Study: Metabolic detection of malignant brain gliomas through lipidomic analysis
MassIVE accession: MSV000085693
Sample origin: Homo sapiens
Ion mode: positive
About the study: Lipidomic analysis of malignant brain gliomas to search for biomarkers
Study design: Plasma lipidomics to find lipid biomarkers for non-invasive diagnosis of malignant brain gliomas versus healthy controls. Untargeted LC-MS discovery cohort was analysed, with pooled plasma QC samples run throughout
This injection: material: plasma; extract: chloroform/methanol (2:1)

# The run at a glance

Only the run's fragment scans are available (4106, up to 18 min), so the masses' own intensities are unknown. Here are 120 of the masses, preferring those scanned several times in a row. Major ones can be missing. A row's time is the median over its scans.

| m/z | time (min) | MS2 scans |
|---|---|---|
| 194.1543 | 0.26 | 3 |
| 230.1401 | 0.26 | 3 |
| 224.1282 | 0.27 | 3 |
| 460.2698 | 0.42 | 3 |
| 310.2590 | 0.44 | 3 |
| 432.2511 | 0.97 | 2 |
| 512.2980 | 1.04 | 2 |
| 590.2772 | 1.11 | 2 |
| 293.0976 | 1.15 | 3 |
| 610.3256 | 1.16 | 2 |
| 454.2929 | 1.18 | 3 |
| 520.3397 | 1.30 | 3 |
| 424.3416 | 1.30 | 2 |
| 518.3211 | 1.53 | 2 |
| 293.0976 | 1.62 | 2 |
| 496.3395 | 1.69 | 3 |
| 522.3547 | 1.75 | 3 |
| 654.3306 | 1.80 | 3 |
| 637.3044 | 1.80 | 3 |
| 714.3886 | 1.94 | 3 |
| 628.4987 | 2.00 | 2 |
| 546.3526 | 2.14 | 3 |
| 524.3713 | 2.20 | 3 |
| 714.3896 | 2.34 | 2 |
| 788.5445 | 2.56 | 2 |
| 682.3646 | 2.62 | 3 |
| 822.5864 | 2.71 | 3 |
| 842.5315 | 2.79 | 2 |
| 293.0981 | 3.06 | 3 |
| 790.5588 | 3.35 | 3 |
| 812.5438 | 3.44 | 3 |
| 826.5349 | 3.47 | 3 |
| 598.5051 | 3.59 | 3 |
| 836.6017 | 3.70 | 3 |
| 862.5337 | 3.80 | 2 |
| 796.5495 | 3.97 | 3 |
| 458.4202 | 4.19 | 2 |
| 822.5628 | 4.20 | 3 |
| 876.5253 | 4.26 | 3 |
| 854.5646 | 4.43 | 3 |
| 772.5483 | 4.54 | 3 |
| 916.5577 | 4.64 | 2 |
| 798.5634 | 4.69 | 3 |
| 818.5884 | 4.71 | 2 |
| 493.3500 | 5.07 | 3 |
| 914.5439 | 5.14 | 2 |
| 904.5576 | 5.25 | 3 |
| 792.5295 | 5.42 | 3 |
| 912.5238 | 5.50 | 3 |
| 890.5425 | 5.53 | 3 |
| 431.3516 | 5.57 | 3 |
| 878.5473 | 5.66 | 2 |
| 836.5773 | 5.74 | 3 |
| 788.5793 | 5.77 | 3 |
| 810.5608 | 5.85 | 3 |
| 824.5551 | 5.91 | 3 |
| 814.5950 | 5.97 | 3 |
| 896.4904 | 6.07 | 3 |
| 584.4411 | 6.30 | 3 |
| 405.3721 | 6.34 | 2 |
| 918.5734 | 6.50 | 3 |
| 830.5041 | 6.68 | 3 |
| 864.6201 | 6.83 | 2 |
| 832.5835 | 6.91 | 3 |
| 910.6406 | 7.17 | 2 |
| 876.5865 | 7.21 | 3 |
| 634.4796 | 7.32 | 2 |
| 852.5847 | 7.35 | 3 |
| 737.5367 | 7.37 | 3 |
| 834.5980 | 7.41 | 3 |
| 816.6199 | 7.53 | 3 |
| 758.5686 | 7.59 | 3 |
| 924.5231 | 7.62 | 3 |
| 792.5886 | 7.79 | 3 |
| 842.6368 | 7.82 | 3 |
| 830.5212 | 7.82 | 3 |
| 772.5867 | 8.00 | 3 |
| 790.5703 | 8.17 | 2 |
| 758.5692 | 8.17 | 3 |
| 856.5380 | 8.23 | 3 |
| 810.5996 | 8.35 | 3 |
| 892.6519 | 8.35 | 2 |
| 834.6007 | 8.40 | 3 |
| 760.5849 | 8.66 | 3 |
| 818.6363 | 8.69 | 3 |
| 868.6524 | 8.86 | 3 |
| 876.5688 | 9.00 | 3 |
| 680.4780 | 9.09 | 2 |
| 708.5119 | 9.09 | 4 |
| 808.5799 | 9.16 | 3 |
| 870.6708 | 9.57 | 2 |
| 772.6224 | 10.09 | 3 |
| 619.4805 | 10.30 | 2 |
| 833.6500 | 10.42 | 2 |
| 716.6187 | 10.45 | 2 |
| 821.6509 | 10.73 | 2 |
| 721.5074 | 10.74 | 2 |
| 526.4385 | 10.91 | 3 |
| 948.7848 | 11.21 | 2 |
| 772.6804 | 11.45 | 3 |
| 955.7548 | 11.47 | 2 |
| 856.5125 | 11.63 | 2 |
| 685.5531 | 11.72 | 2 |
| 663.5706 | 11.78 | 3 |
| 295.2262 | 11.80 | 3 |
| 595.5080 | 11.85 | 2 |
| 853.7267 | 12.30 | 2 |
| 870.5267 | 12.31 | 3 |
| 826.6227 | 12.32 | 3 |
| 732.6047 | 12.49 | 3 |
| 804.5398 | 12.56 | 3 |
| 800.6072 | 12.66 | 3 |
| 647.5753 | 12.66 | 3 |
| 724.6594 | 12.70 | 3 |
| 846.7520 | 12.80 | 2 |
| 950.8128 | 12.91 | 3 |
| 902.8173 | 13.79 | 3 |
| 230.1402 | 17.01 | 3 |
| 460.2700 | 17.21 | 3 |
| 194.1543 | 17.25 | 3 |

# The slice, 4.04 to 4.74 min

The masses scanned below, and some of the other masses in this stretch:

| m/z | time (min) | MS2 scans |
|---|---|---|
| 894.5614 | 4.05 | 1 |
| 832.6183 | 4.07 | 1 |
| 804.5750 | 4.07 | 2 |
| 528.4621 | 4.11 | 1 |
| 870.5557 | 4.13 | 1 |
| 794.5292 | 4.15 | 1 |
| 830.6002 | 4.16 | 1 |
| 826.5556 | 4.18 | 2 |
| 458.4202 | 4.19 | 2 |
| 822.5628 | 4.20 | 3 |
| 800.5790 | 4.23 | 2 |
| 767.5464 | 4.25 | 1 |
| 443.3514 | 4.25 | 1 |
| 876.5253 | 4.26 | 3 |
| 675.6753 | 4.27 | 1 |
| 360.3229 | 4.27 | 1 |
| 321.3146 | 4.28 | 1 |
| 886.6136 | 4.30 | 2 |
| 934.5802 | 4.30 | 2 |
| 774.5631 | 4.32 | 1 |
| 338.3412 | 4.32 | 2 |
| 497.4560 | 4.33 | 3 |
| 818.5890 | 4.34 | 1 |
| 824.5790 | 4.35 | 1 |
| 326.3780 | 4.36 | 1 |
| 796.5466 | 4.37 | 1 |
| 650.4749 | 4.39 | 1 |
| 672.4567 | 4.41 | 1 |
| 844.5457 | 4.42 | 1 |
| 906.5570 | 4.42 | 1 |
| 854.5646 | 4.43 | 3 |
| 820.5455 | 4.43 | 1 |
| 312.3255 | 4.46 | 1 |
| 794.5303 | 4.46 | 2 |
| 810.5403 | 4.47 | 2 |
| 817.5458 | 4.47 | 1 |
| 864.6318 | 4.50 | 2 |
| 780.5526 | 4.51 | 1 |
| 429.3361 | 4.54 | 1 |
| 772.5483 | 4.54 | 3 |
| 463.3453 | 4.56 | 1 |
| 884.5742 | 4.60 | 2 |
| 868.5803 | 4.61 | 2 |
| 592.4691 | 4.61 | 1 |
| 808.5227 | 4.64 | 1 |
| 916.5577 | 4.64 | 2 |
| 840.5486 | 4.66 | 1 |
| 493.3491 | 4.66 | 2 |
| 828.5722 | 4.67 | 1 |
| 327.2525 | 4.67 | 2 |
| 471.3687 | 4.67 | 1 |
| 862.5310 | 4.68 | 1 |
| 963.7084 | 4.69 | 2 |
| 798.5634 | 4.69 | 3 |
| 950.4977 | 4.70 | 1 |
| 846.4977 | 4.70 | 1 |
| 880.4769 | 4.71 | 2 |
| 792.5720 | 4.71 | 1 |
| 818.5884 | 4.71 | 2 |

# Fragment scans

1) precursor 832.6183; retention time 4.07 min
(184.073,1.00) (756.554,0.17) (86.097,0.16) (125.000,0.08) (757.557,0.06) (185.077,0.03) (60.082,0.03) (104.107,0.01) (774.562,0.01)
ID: The ion is best explained as C49H87NO7P+.
Annotated peaks: 86.097 = C5H12N+; 125.000 = C2H6O4P+

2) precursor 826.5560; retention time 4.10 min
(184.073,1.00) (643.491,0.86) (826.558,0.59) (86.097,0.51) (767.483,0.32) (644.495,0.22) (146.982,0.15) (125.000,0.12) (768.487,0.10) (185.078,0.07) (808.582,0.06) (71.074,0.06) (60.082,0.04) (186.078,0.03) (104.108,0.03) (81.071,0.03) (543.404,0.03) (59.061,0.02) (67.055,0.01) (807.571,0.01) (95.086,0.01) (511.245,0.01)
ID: Formula only (level 4): C43H82NO10P, [M+Na]+.
Annotated peaks: 60.082 = C3H10N+; 86.097 = C5H12N+; 146.982 = C2H5NaO4P+; 767.483 = C40H73NaO10P+ (loss of C3H9N); 826.558 = C43H82NNaO10P+ (precursor)

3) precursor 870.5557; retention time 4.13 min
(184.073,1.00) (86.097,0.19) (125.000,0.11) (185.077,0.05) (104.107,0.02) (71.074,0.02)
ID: Tentative composition C46H81NO12P+. (p = 0.76).
Possible structures (probability): CCCCCC(O)C=CC1C(=O)CC(O)C1CCCCCCC(=O)OC(COC(=O)CCCCCCCCc1oc(CCC)c(C)c1C)COP(=O)(O)OCC[N+](C)(C)C as [M+H]+: 0.15; CCCCCC(O)C=CC1C(=O)CC(O)C1CCCCCCC(=O)OCC(COP(=O)(O)OCC[N+](C)(C)C)OC(=O)CCCCCCCCc1oc(CCC)c(C)c1C as [M+H]+: 0.08; CCC=CCC(C=CC1C2CC(OO2)C1CC=CCCCC(=O)OC(COC(=O)CCCCCCCC=CCCCCCCCC)COP(=O)([O-])OCC[N+](C)(C)C)OO as [M+H]+: 0.03; none of these: 0.74
Annotated peaks: 86.097 = C5H12N+; 125.000 = C2H6O4P+

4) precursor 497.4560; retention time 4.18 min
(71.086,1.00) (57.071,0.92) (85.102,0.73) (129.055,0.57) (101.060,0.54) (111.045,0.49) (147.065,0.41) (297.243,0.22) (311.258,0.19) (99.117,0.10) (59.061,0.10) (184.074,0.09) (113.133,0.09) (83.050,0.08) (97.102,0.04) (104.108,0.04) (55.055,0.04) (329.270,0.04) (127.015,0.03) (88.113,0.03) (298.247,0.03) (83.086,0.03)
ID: The ion is C31H61O4+. (p = 0.99).
Annotated peaks: 57.071 = C4H9+; 71.086 = C5H11+; 83.050 = C5H7O+; 85.102 = C6H13+; 97.102 = C7H13+; 99.117 = C7H15+; 101.060 = C5H9O2+; 111.045 = C6H7O2+; 113.133 = C8H17+; 129.055 = C6H9O3+; 147.065 = C6H11O4+; 297.243 = C18H33O3+; 311.258 = C19H35O3+ (loss of C12H26O)

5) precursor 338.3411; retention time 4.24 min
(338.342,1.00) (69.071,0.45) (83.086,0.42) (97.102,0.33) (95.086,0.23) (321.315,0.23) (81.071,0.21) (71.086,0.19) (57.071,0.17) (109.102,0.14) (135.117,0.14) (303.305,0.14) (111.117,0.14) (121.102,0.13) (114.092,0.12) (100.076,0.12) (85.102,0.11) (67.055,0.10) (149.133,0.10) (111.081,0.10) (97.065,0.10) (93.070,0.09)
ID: The ion is C22H44NO+. (p = 1.00). Likely class: Fatty Acyls.
Annotated peaks: 57.071 = C4H9+; 67.055 = C5H7+; 69.071 = C5H9+; 71.086 = C5H11+; 81.071 = C6H9+; 83.086 = C6H11+; 85.102 = C6H13+; 93.070 = C7H9+; 95.086 = C7H11+; 97.065 = C6H9O+; 97.102 = C7H13+; 100.076 = C5H10NO+; 109.102 = C8H13+; 111.081 = C7H11O+; 111.117 = C8H15+; 114.092 = C6H12NO+; 121.102 = C9H13+; 135.117 = C10H15+; 149.133 = C11H17+; 303.305 = C22H39+ (loss of H2O + NH3); 321.315 = C22H41O+ (loss of NH3); 338.342 = C22H44NO+ (precursor)

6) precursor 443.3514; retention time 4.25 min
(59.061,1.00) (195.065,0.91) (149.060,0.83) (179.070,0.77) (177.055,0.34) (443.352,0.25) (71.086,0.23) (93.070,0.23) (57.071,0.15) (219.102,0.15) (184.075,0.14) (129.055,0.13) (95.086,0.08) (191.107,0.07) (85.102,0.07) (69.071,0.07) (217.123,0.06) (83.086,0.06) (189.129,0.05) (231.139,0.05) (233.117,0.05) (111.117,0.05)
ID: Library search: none. Formula: undetermined. By mass alone: 95.086 C7H11+, 93.070 C7H9+, 85.102 C6H13+, 83.086 C6H11+, 71.086 C5H11+, 69.071 C5H9+, 59.061 C2H7N2+, 57.071 C4H9+.

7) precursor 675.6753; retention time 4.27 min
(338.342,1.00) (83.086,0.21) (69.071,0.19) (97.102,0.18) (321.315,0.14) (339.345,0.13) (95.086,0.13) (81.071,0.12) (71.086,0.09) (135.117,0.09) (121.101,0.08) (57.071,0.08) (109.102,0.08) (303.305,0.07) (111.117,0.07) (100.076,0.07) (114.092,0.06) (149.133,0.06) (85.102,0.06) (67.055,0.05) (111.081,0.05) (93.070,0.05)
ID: The ion is C44H87N2O2+. (p = 0.99). Likely class: Fatty Acyls.
Annotated peaks: 57.071 = C4H9+; 67.055 = C5H7+; 69.071 = C5H9+; 71.086 = C5H11+; 81.071 = C6H9+; 83.086 = C6H11+; 85.102 = C6H13+; 93.070 = C7H9+; 95.086 = C7H11+; 97.102 = C7H13+; 100.076 = C5H10NO+; 109.102 = C8H13+; 111.081 = C7H11O+; 111.117 = C8H15+; 114.092 = C6H12NO+; 121.101 = C9H13+; 135.117 = C10H15+; 149.133 = C11H17+; 303.305 = C22H39+; 321.315 = C22H41O+; 338.342 = C22H44NO+

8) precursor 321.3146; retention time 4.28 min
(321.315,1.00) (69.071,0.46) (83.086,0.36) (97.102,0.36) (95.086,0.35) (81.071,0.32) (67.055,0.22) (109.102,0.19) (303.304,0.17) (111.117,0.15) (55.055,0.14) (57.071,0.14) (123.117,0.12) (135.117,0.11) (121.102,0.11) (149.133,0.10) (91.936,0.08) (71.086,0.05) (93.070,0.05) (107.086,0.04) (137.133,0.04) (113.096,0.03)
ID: The ion is C22H41O+. Possibly formed in the source. (p = 1.00).
Annotated peaks: 55.055 = C4H7+; 57.071 = C4H9+; 67.055 = C5H7+; 69.071 = C5H9+; 71.086 = C5H11+; 81.071 = C6H9+; 83.086 = C6H11+; 93.070 = C7H9+; 95.086 = C7H11+; 97.102 = C7H13+; 107.086 = C8H11+; 109.102 = C8H13+; 111.117 = C8H15+; 113.096 = C7H13O+; 121.102 = C9H13+; 123.117 = C9H15+ (loss of C13H26O); 135.117 = C10H15+ (loss of C12H26O); 137.133 = C10H17+ (loss of C12H24O); 149.133 = C11H17+ (loss of C11H24O); 303.304 = C22H39+ (loss of H2O); 321.315 = C22H41O+ (precursor)

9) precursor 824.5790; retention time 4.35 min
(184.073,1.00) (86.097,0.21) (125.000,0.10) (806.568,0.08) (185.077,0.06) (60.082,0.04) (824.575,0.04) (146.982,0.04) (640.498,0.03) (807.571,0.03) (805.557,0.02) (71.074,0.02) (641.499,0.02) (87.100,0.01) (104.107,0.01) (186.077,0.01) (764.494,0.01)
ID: Lipid PC 38:5;O (C46H82NO9P, [M+H]+); chains and positions are not fixed. (p = 0.93).
Annotated peaks: 60.082 = C3H10N+; 86.097 = C5H12N+; 125.000 = C2H6O4P+; 806.568 = C46H81NO8P+ (loss of H2O); 824.575 = C46H83NO9P+ (precursor)

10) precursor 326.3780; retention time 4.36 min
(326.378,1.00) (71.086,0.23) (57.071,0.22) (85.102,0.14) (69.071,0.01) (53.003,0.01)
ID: The ion is C22H48N+. (p = 0.99).
Annotated peaks: 57.071 = C4H9+; 71.086 = C5H11+; 85.102 = C6H13+; 326.378 = C22H48N+ (precursor)

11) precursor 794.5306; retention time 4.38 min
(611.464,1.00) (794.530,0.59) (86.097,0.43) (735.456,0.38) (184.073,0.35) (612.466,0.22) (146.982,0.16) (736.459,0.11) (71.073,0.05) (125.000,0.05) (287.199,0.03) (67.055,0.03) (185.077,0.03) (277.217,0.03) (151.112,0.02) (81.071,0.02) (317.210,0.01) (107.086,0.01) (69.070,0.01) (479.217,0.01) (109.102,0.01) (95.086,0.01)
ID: Lipid PC 34:3;O (C42H78NO9P, [M+Na]+); chains and positions are not fixed. (p = 0.92).
Annotated peaks: 86.097 = C5H12N+; 146.982 = C2H5NaO4P+; 735.456 = C39H69NaO9P+ (loss of C3H9N); 794.530 = C42H78NNaO9P+ (precursor)

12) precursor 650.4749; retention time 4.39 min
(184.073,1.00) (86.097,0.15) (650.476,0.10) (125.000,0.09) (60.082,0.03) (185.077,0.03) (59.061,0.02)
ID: PC 26:0, C34H68NO8P, [M+H]+; phosphatidylcholine by its class-specific fragments.
Annotated peaks: 86.097 = C5H12N+; 125.000 = C2H6O4P+; 650.476 = C34H69NO8P+ (precursor)

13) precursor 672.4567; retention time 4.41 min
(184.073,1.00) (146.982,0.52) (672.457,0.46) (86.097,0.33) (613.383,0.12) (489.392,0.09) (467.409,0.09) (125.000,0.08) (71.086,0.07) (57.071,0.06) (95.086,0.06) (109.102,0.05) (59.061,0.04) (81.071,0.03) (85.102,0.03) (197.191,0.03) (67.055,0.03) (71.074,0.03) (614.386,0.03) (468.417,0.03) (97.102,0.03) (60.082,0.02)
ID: Appears at about the same time as scan 12, and together they fit one molecule, C34H68NO8P, as [M+H]+ there and [M+Na]+ here. So this ion is probably C34H68NNaO8P+.
Annotated peaks: 57.071 = C4H9+; 71.086 = C5H11+; 86.097 = C5H12N+; 95.086 = C7H11+; 109.102 = C8H13+; 146.982 = C2H5NaO4P+; 489.392 = C29H54NaO4+ (loss of C5H14NO4P); 613.383 = C31H59NaO8P+ (loss of C3H9N); 672.457 = C34H68NNaO8P+ (precursor)

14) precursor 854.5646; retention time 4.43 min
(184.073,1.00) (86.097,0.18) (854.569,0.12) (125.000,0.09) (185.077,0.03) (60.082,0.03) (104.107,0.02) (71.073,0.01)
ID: PC 42:10, C50H80NO8P, [M+H]+; phosphatidylcholine by its class-specific fragments.
Annotated peaks: 86.097 = C5H12N+; 125.000 = C2H6O4P+; 854.569 = C50H81NO8P+ (precursor)

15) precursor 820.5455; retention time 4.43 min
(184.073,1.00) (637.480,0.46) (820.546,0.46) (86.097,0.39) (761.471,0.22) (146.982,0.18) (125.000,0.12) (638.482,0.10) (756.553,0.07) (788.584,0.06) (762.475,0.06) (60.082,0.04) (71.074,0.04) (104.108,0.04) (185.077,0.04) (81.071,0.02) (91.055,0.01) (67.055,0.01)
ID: The ion is C44H80NNaO9P+. Another ion of the same compound would help confirm this. (p = 0.93).
Annotated peaks: 60.082 = C3H10N+; 86.097 = C5H12N+; 146.982 = C2H5NaO4P+; 761.471 = C41H71NaO9P+ (loss of C3H9N); 820.546 = C44H80NNaO9P+ (precursor)

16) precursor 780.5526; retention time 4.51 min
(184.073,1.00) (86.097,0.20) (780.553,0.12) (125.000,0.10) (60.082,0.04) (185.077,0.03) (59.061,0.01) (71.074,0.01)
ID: Level 3: PC 36:5 | C44H78NO8P | [M+H]+.
Annotated peaks: 60.082 = C3H10N+; 86.097 = C5H12N+; 125.000 = C2H6O4P+; 780.553 = C44H79NO8P+ (precursor)

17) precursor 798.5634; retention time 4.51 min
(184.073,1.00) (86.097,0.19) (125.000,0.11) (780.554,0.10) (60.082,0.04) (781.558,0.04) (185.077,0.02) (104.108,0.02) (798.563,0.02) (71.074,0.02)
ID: Lipid PC 36:4;O (C44H80NO9P, [M+H]+); chains and positions are not fixed. (p = 0.93).
Annotated peaks: 60.082 = C3H10N+; 86.097 = C5H12N+; 125.000 = C2H6O4P+; 780.554 = C44H79NO8P+ (loss of H2O); 798.563 = C44H81NO9P+ (precursor)

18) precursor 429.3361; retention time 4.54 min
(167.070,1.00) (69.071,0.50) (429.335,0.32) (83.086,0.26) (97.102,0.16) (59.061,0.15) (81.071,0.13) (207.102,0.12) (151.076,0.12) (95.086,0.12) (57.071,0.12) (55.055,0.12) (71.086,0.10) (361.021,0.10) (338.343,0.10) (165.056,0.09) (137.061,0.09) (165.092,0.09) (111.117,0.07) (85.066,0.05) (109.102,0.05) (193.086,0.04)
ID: The ion is C28H45O3+. (p = 0.99). Likely class: Prenol lipids.
Annotated peaks: 55.055 = C4H7+; 57.071 = C4H9+; 69.071 = C5H9+; 71.086 = C5H11+; 81.071 = C6H9+; 83.086 = C6H11+; 85.066 = C5H9O+; 95.086 = C7H11+; 97.102 = C7H13+; 109.102 = C8H13+; 111.117 = C8H15+; 137.061 = C8H9O2+; 151.076 = C9H11O2+; 165.056 = C9H9O3+; 165.092 = C10H13O2+; 167.070 = C9H11O3+; 193.086 = C11H13O3+; 207.102 = C12H15O3+; 429.335 = C28H45O3+ (precursor)

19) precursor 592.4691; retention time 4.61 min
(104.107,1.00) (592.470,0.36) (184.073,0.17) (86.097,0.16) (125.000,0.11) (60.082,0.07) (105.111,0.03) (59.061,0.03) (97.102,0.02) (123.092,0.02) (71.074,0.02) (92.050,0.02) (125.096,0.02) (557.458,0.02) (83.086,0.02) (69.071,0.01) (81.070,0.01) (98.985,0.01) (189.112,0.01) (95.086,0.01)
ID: LPC O-24:1, C32H66NO6P, [M+H]+ (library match). The chain is known only by its carbons and double bonds.
Annotated peaks: 86.097 = C5H12N+; 97.102 = C7H13+; 104.107 = C5H14NO+; 125.000 = C2H6O4P+; 592.470 = C32H67NO6P+ (precursor)

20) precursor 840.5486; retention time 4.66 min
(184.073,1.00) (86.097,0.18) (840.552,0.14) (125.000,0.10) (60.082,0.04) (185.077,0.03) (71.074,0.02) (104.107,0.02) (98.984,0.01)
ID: Formula only (level 4): ion C49H79NO8P+; adduct uncertain.
Annotated peaks: 86.097 = C5H12N+; 125.000 = C2H6O4P+; 840.552 = C49H79NO8P+ (precursor)

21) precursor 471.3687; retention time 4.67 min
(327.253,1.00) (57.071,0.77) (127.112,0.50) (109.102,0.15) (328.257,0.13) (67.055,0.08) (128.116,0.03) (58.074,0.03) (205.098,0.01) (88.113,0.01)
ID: Tentative composition C27H51O6+.
Annotated peaks: 57.071 = C4H9+; 67.055 = C5H7+; 109.102 = C8H13+; 127.112 = C8H15O+; 327.253 = C19H35O4+ (loss of C8H16O2)

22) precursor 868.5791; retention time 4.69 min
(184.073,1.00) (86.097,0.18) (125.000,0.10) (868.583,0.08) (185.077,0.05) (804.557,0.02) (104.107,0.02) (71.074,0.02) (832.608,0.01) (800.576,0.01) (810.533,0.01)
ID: Level 4: C51H83NO8P+.
Annotated peaks: 86.097 = C5H12N+; 125.000 = C2H6O4P+; 868.583 = C51H83NO8P+ (precursor)

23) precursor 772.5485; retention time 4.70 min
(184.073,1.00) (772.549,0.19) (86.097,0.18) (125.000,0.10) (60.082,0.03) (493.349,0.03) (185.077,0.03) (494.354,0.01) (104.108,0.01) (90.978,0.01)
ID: This mass peaks at the same time as that of scan 11, and the two masses fit one molecule, C42H78NO9P, as [M+Na]+ there and [M+H]+ here. Likely the lipid PC 34:3;O (C42H78NO9P, [M+H]+). (p = 0.87).
Annotated peaks: 86.097 = C5H12N+; 125.000 = C2H6O4P+; 772.549 = C42H79NO9P+ (precursor)

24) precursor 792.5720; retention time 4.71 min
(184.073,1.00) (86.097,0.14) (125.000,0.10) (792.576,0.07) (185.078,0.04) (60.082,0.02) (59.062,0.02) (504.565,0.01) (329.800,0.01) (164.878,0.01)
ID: Lipid PC 34:1;O2 (C42H82NO10P, [M+H]+); chains and positions are not fixed. (p = 0.93).
Annotated peaks: 86.097 = C5H12N+; 125.000 = C2H6O4P+; 792.576 = C42H83NO10P+ (precursor)

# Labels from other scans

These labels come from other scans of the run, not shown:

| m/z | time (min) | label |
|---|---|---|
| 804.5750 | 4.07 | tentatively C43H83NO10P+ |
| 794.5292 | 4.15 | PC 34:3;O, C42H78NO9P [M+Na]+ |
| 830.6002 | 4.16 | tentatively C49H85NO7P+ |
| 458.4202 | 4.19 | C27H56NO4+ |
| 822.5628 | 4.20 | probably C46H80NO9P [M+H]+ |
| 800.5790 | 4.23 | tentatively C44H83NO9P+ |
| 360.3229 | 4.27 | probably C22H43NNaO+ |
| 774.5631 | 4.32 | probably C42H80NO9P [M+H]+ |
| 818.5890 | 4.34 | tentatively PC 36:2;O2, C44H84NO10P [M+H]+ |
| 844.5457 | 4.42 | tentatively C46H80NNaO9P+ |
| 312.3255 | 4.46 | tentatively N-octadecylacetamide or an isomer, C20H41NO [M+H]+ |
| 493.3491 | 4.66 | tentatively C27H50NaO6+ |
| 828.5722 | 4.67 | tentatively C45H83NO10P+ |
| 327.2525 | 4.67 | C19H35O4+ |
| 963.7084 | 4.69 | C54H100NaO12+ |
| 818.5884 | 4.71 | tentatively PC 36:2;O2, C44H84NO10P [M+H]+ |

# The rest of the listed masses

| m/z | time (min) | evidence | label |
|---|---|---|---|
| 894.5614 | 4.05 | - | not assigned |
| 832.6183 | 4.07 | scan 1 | C49H87NO7P+ |
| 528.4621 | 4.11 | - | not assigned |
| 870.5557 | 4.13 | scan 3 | tentatively C46H81NO12P+ |
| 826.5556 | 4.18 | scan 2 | probably C43H82NO10P [M+Na]+ |
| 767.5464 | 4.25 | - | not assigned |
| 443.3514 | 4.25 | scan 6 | not assigned |
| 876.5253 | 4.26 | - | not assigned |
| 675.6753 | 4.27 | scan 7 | C44H87N2O2+ |
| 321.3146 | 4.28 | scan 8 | C22H41O+ |
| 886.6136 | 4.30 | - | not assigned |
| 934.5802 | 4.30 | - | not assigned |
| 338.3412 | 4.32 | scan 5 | C22H44NO+ |
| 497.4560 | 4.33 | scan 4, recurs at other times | C31H61O4+ (perhaps background, or a peak's tail) |
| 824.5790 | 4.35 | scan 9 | PC 38:5;O, C46H82NO9P [M+H]+ |
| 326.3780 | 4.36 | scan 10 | C22H48N+ |
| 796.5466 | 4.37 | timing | probably [M+Na]+ of the molecule that gives 774.5631 (C42H80NO9P) |
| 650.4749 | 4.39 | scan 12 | PC 26:0, C34H68NO8P [M+H]+ |
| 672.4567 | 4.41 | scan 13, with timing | probably [M+Na]+ of the molecule that gives 650.4749 (PC 26:0) |
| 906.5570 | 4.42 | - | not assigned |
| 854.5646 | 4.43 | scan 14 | PC 42:10, C50H80NO8P [M+H]+ |
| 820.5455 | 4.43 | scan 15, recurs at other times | probably C44H80NNaO9P+ (perhaps background, or a peak's tail) |
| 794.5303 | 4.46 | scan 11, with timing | probably [M+Na]+ of the molecule that gives 772.5483 (likely PC 34:3;O) |
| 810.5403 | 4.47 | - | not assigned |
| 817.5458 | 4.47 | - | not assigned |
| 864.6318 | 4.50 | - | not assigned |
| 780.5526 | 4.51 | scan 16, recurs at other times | PC 36:5, C44H78NO8P [M+H]+ (perhaps background, or a peak's tail) |
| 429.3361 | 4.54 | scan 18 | C28H45O3+ |
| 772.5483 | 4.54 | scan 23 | likely PC 34:3;O, C42H78NO9P [M+H]+ |
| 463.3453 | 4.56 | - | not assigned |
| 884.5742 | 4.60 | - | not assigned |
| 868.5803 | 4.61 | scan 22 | C51H83NO8P+ |
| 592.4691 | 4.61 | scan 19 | putatively LPC O-24:1, C32H66NO6P [M+H]+ |
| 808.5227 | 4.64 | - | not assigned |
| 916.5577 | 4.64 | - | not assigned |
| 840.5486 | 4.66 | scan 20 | C49H79NO8P+ |
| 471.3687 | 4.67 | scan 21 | tentatively C27H51O6+ |
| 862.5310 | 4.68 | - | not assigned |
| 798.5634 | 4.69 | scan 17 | PC 36:4;O, C44H80NO9P [M+H]+ |
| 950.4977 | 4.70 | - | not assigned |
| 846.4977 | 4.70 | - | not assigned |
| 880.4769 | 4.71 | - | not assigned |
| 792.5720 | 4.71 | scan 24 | PC 34:1;O2, C42H82NO10P [M+H]+ |

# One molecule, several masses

- At 4.32 min, 2 masses probably come from one molecule, C42H80NO9P: 774.5631 [M+H]+ and 796.5466 [M+Na]+.
- At 4.39 min, 2 masses probably come from one molecule, PC 26:0 (C34H68NO8P): 650.4749 [M+H]+ and 672.4567 [M+Na]+.
- At 4.54 min, 2 masses probably come from one molecule, likely PC 34:3;O (C42H78NO9P): 772.5483 [M+H]+ and 794.5303 [M+Na]+.